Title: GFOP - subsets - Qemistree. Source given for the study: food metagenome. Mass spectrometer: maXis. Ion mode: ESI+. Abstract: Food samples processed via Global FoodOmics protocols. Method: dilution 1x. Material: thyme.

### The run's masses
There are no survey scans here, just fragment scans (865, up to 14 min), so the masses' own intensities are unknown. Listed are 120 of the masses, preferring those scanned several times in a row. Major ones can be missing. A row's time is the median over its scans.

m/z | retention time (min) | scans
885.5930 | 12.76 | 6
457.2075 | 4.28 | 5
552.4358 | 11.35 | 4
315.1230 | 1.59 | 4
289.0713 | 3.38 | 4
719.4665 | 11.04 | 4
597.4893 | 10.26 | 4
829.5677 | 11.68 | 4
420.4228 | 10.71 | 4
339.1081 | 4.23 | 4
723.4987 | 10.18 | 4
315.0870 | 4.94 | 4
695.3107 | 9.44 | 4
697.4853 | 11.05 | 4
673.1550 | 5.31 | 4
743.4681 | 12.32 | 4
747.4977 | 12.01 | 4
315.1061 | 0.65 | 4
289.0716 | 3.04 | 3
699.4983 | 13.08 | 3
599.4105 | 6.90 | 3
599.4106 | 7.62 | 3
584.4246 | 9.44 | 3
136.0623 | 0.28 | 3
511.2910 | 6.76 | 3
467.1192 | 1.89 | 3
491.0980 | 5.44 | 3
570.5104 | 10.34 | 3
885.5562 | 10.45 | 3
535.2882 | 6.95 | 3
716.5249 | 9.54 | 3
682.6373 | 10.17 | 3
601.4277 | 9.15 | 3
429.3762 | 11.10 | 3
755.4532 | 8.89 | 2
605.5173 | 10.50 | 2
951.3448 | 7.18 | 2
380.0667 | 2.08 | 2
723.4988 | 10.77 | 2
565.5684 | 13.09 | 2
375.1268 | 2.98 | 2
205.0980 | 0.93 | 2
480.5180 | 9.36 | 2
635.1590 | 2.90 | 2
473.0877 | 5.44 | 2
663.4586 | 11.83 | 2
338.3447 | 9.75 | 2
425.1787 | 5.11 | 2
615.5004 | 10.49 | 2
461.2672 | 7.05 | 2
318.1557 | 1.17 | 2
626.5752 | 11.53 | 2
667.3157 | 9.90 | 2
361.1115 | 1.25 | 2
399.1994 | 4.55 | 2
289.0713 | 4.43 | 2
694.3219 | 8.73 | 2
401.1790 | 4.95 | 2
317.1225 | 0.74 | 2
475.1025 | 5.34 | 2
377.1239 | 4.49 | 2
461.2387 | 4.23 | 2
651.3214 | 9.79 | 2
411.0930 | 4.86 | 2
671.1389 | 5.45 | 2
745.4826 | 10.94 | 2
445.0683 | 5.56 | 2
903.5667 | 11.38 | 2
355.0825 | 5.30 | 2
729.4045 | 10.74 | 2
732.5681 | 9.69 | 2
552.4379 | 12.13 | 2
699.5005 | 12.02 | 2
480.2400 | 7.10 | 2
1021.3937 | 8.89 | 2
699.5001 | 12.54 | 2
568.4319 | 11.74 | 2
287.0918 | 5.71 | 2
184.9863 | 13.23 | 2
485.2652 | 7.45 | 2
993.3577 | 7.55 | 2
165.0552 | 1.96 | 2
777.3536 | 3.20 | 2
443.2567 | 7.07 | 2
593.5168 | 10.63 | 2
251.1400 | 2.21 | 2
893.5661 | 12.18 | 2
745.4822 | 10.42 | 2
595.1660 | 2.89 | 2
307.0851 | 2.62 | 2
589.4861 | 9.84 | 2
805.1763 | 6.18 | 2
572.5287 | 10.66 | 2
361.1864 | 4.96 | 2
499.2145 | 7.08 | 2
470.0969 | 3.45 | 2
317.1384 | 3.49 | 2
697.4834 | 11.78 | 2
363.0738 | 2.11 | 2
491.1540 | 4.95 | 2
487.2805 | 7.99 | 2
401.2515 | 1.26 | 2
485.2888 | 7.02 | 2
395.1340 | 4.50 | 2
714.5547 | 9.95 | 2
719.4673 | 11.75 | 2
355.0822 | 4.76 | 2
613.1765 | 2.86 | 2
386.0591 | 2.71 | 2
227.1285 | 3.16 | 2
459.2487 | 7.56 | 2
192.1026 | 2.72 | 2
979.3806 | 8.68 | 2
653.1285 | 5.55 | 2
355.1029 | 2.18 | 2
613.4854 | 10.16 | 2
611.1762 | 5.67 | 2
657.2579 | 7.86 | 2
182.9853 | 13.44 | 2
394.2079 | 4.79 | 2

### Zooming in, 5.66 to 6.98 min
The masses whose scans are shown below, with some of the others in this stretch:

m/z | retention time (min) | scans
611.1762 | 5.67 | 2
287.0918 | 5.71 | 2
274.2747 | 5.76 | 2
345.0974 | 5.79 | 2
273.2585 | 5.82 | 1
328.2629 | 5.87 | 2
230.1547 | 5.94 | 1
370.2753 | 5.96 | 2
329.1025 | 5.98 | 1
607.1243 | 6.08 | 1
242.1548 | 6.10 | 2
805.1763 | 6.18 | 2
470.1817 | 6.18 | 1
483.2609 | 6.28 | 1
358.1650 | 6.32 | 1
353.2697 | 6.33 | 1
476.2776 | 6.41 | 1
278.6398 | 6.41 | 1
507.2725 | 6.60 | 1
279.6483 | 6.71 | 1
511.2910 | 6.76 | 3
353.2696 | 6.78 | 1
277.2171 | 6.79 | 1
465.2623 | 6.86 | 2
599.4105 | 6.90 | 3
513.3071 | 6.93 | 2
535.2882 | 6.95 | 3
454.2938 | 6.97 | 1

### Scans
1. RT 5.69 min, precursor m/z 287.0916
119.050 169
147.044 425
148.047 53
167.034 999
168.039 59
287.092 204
Putatively Sakuranetin (C16H14O5, [M+H]+): COc1cc(O)c2c(c1)OC(c1ccc(O)cc1)CC2=O. Class: Phenylpropanoids and polyketides > Flavonoids.
Peak assignments:
  119.050 C8H7O+
  147.044 C9H7O2+
  167.034 C8H7O4+
  287.092 precursor

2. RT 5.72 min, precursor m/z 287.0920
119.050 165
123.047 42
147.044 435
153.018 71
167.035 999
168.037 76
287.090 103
Sakuranetin, C16H14O5, [M+H]+, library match (level 2). SMILES COc1cc(O)c2c(c1)OC(c1ccc(O)cc1)CC2=O No standard was run, so an isomer is possible. Belongs to Phenylpropanoids and polyketides / Flavonoids.
Peak assignments:
  119.050 C8H7O+
  147.044 C9H7O2+
  167.035 C8H7O4+
  287.090 precursor

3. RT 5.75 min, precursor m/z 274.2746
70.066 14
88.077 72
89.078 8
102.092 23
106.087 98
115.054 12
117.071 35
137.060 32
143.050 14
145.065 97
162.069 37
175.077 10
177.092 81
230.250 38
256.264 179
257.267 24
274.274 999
Composition C16H36NO2+; not identified further. Estimated probability 1.00.
Peak assignments:
  230.250 C14H32NO+ loss of C2H4O
  256.264 C16H34NO+ loss of H2O
  274.274 precursor

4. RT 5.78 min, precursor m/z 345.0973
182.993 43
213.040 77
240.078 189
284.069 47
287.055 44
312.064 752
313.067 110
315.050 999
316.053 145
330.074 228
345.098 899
[M+H]+ of C18H16O7. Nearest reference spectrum Nevadensin, COc1ccc(-c2cc(=O)c3c(O)c(OC)c(O)c(OC)c3o2)cc1; the fit is partial, so an isomer is as likely. (Phenylpropanoids and polyketides > Flavonoids).
Peak assignments:
  213.040 C9H9O6+
  287.055 C15H11O6+ loss of C3H6O
  312.064 C17H12O6+•
  315.050 C16H11O7+ loss of C2H6
  330.074 C17H14O7+•
  345.098 precursor

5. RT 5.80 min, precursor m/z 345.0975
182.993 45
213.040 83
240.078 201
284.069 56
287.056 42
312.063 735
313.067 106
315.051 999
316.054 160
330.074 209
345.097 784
Formula C18H16O7, ion [M+H]+. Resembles Nevadensin (COc1ccc(-c2cc(=O)c3c(O)c(OC)c(O)c(OC)c3o2)cc1) but not peak for peak; possibly an isomer. (Flavonoids).
Peak assignments:
  213.040 C9H9O6+
  287.056 C15H11O6+ loss of C3H6O
  312.063 C17H12O6+•
  315.051 C16H11O7+ loss of C2H6
  330.074 C17H14O7+•
  345.097 precursor

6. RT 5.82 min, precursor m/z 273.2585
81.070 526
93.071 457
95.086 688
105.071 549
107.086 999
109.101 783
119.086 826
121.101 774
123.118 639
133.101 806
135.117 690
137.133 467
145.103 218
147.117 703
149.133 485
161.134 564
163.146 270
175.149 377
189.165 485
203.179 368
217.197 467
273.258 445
Composition C20H33+; not identified further. Estimated probability 1.00.
Peak assignments:
  81.070 C6H9+
  93.071 C7H9+
  95.086 C7H11+
  105.071 C8H9+
  107.086 C8H11+
  109.101 C8H13+
  119.086 C9H11+
  121.101 C9H13+
  123.118 C9H15+
  133.101 C10H13+
  135.117 C10H15+
  137.133 C10H17+
  145.103 C11H13+
  147.117 C11H15+
  149.133 C11H17+
  161.134 C12H17+
  175.149 C13H19+ loss of C7H14
  189.165 C14H21+ loss of C6H12
  203.179 C15H23+ loss of C5H10
  217.197 C16H25+ loss of C4H8
  273.258 precursor

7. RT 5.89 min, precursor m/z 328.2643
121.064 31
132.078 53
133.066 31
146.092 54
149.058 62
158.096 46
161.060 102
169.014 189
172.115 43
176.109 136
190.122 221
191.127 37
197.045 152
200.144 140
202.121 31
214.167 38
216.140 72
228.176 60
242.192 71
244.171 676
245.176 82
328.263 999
Composition C22H34NO+; not identified further. This scan alone may not settle the call. Estimated probability 0.90.
Peak assignments:
  133.066 C9H9O+
  158.096 C11H12N+
  190.122 C12H16NO+
  200.144 C14H18N+
  216.140 C14H18NO+
  228.176 C16H22N+
  242.192 C17H24N+ loss of C5H10O
  244.171 C16H22NO+ loss of C6H12
  328.263 precursor

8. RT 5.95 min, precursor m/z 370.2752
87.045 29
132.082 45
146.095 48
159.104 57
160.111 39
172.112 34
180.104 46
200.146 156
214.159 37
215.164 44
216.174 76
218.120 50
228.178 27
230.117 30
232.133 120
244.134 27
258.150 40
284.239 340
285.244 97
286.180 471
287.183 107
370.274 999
Composition C24H36NO2+; not identified further. Estimated probability 0.99.
Peak assignments:
  87.045 C4H7O2+
  132.082 C9H10N+
  172.112 C12H14N+
  216.174 C15H22N+
  218.120 C13H16NO2+
  232.133 C14H18NO2+
  244.134 C15H18NO2+
  258.150 C16H20NO2+
  284.239 C20H30N+ loss of C4H6O2
  286.180 C18H24NO2+ loss of C6H12
  370.274 precursor

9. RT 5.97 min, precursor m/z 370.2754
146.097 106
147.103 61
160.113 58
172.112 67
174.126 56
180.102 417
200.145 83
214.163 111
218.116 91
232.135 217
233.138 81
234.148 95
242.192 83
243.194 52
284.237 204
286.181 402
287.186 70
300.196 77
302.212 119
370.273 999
Composition C24H36NO2+; not identified further. Estimated probability 0.99.
Peak assignments:
  146.097 C10H12N+
  160.113 C11H14N+
  172.112 C12H14N+
  180.102 C10H14NO2+
  200.145 C14H18N+
  232.135 C14H18NO2+
  242.192 C17H24N+
  284.237 C20H30N+ loss of C4H6O2
  286.181 C18H24NO2+ loss of C6H12
  300.196 C19H26NO2+ loss of C5H10
  302.212 C19H28NO2+ loss of C5H8
  370.273 precursor

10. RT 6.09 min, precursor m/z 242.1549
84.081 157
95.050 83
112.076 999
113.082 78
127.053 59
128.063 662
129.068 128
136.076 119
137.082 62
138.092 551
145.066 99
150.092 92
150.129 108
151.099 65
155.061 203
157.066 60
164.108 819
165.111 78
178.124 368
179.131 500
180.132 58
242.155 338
Composition C16H20NO+; not identified further. Estimated probability 0.98. Class: Piperidines.
Peak assignments:
  84.081 C5H10N+
  95.050 C6H7O+
  112.076 C6H10NO+
  128.063 C10H8+•
  136.076 C8H10NO+
  138.092 C8H12NO+
  145.066 C10H9O+ loss of C6H11N
  150.092 C9H12NO+ loss of C7H8
  150.129 C10H16N+ loss of C6H4O
  164.108 C10H14NO+ loss of C6H6
  178.124 C11H16NO+ loss of C5H4
  179.131 C11H17NO+•
  242.155 precursor

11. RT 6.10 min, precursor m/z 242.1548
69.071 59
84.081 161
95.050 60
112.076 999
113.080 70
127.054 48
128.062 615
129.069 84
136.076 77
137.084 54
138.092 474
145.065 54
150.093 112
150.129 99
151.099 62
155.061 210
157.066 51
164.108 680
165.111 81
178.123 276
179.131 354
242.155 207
Composition C16H20NO+; not identified further. Estimated probability 0.98. Class: Piperidines.
Peak assignments:
  69.071 C5H9+
  84.081 C5H10N+
  95.050 C6H7O+
  112.076 C6H10NO+
  127.054 C10H7+
  128.062 C10H8+•
  136.076 C8H10NO+
  138.092 C8H12NO+
  145.065 C10H9O+ loss of C6H11N
  150.093 C9H12NO+ loss of C7H8
  150.129 C10H16N+ loss of C6H4O
  164.108 C10H14NO+ loss of C6H6
  178.123 C11H16NO+ loss of C5H4
  179.131 C11H17NO+•
  242.155 precursor

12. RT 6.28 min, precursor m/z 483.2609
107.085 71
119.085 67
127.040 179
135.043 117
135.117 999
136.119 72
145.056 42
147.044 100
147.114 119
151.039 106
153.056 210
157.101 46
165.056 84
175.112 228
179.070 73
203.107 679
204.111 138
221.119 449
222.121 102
Low-mass fragments fit 153.056 C8H9O3+, 135.117 C10H15+, 127.040 C6H7O3+, 107.085 C8H11+. Formula candidates: C26H35N4O5+, score 0.08. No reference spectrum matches.

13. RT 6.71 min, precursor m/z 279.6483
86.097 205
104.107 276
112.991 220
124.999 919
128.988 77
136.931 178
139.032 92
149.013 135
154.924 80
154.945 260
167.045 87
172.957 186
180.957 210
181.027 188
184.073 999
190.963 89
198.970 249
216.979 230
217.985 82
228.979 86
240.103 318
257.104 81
No formula scored well. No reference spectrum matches.

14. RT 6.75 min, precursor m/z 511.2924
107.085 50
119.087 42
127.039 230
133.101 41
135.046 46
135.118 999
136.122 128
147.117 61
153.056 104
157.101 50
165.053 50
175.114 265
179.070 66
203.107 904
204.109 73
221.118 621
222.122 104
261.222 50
Low-mass fragments fit 147.117 C11H15+, 135.118 C10H15+. No formula scored well. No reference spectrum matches.

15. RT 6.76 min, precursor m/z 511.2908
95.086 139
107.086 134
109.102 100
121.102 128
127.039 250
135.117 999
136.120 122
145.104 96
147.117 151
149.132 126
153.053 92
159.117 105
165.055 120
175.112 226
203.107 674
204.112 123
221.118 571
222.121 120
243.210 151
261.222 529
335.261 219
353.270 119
Best ion formula, uncertain: C26H40N4NaO5+. The call may need more than this one scan. Estimated probability 0.69.
Peak assignments:
  95.086 C7H11+
  107.086 C8H11+
  109.102 C8H13+
  121.102 C9H13+
  127.039 C6H7O3+
  135.117 C10H15+
  147.117 C11H15+
  149.132 C11H17+
  153.053 C6H10NaO3+
  159.117 C12H15+
  165.055 C9H9O3+
  175.112 C12H15O+
  203.107 C13H15O2+
  221.118 C13H17O3+
  261.222 C18H29O+
  335.261 C21H35O3+

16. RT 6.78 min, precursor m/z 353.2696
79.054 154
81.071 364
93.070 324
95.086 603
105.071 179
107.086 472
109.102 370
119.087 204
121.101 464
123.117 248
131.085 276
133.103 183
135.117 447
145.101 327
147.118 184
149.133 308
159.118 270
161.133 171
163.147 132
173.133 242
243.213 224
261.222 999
Likely formula C21H36O4 ([M+H]+, ion C21H37O4+). Estimated probability 0.98. Class: Fatty Acyls.
Peak assignments:
  79.054 C6H7+
  81.071 C6H9+
  93.070 C7H9+
  95.086 C7H11+
  105.071 C8H9+
  107.086 C8H11+
  109.102 C8H13+
  119.087 C9H11+
  121.101 C9H13+
  123.117 C9H15+
  131.085 C10H11+
  135.117 C10H15+
  145.101 C11H13+
  147.118 C11H15+
  149.133 C11H17+
  159.118 C12H15+
  161.133 C12H17+
  173.133 C13H17+
  243.213 C18H27+
  261.222 C18H29O+ loss of C3H8O3

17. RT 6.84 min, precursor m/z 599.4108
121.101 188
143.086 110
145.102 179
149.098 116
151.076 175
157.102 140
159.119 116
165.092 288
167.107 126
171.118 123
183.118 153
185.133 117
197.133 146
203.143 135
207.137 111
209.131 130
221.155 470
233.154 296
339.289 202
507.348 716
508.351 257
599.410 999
Best ion formula, uncertain: C40H55O4+. Estimated probability 0.79.
Peak assignments:
  121.101 C9H13+
  143.086 C11H11+
  145.102 C11H13+
  151.076 C9H11O2+
  157.102 C12H13+
  165.092 C10H13O2+
  167.107 C10H15O2+
  171.118 C13H15+
  183.118 C14H15+
  185.133 C14H17+
  197.133 C15H17+
  203.143 C14H19O+
  221.155 C14H21O2+
  233.154 C15H21O2+
  339.289 C21H39O3+
  507.348 C33H47O4+ loss of C7H8
  599.410 precursor

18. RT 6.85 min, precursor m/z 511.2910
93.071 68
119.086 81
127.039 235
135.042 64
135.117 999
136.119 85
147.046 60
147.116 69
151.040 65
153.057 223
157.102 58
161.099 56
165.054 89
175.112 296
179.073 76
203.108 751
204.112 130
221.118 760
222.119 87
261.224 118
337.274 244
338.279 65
Low-mass fragments fit 157.102 C12H13+, 135.117 C10H15+, 119.086 C9H11+, 93.071 C7H9+. No formula scored well. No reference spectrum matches.

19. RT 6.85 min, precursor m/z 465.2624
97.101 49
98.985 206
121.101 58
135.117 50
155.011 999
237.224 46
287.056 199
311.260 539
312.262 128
A weak lead: LPG 16:1, C22H43O9P, [M+H-H2O]+. Estimated probability 0.58.
Peak assignments:
  97.101 C7H13+
  98.985 H4O4P+
  121.101 C9H13+
  135.117 C10H15+
  155.011 C3H8O5P+
  311.260 C19H35O3+

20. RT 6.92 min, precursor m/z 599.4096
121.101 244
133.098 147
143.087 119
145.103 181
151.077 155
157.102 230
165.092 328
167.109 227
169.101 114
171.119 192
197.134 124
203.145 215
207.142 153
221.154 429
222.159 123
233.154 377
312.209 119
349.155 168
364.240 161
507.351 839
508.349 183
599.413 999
Composition C40H55O4+; not identified further. Estimated probability 0.96. Class: Prenol lipids.
Peak assignments:
  121.101 C9H13+
  143.087 C11H11+
  157.102 C12H13+
  165.092 C10H13O2+
  169.101 C13H13+
  197.134 C15H17+
  203.145 C14H19O+
  221.154 C14H21O2+
  233.154 C15H21O2+
  312.209 C21H28O2+•
  364.240 C25H32O2+•
  507.351 C33H47O4+ loss of C7H8
  599.413 precursor

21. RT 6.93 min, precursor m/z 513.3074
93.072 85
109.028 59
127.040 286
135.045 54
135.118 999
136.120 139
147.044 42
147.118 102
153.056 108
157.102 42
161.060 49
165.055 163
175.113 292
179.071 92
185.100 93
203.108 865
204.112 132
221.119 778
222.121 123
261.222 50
Low-mass fragments fit 153.056 C8H9O3+, 147.118 C11H15+, 135.118 C10H15+, 127.040 C6H7O3+. No formula scored well. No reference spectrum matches.

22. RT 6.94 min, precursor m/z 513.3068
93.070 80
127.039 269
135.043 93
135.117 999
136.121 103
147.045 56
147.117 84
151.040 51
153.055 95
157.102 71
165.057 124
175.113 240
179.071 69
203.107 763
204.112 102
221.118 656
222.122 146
Best ion formula, uncertain: C27H45O9+. The call may need more than this one scan. Estimated probability 0.62.
Peak assignments:
  93.070 C7H9+
  127.039 C6H7O3+
  135.117 C10H15+
  147.045 C9H7O2+
  147.117 C11H15+
  151.040 C8H7O3+
  153.055 C8H9O3+
  157.102 C12H13+
  175.113 C12H15O+
  179.071 C10H11O3+
  203.107 C13H15O2+
  221.118 C13H17O3+

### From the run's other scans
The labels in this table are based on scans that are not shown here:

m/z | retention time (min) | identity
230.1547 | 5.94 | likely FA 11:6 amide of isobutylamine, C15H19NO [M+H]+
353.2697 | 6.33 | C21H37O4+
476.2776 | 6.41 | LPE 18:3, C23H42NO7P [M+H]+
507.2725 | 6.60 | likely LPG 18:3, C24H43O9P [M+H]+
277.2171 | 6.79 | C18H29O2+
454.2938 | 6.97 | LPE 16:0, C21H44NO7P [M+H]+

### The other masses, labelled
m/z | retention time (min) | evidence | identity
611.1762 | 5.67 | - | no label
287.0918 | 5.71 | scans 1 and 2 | putatively Sakuranetin, C16H14O5 [M+H]+
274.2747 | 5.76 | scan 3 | C16H36NO2+
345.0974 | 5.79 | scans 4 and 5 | tentatively Nevadensin or an isomer, C18H16O7 [M+H]+
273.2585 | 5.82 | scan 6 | C20H33+
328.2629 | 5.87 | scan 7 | probably C22H34NO+
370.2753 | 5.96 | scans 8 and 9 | C24H36NO2+
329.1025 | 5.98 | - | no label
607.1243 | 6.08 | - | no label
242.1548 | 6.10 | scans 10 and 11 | C16H20NO+
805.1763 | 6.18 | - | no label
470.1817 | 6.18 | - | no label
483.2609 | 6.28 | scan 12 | no label
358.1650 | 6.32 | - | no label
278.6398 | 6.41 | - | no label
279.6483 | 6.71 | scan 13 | no label
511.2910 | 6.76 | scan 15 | tentatively C26H40N4NaO5+
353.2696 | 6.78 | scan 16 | probably C21H36O4 [M+H]+
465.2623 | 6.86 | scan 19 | tentatively LPG 16:1, C22H43O9P [M+H-H2O]+
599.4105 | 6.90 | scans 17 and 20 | tentatively C40H55O4+
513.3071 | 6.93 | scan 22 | tentatively C27H45O9+
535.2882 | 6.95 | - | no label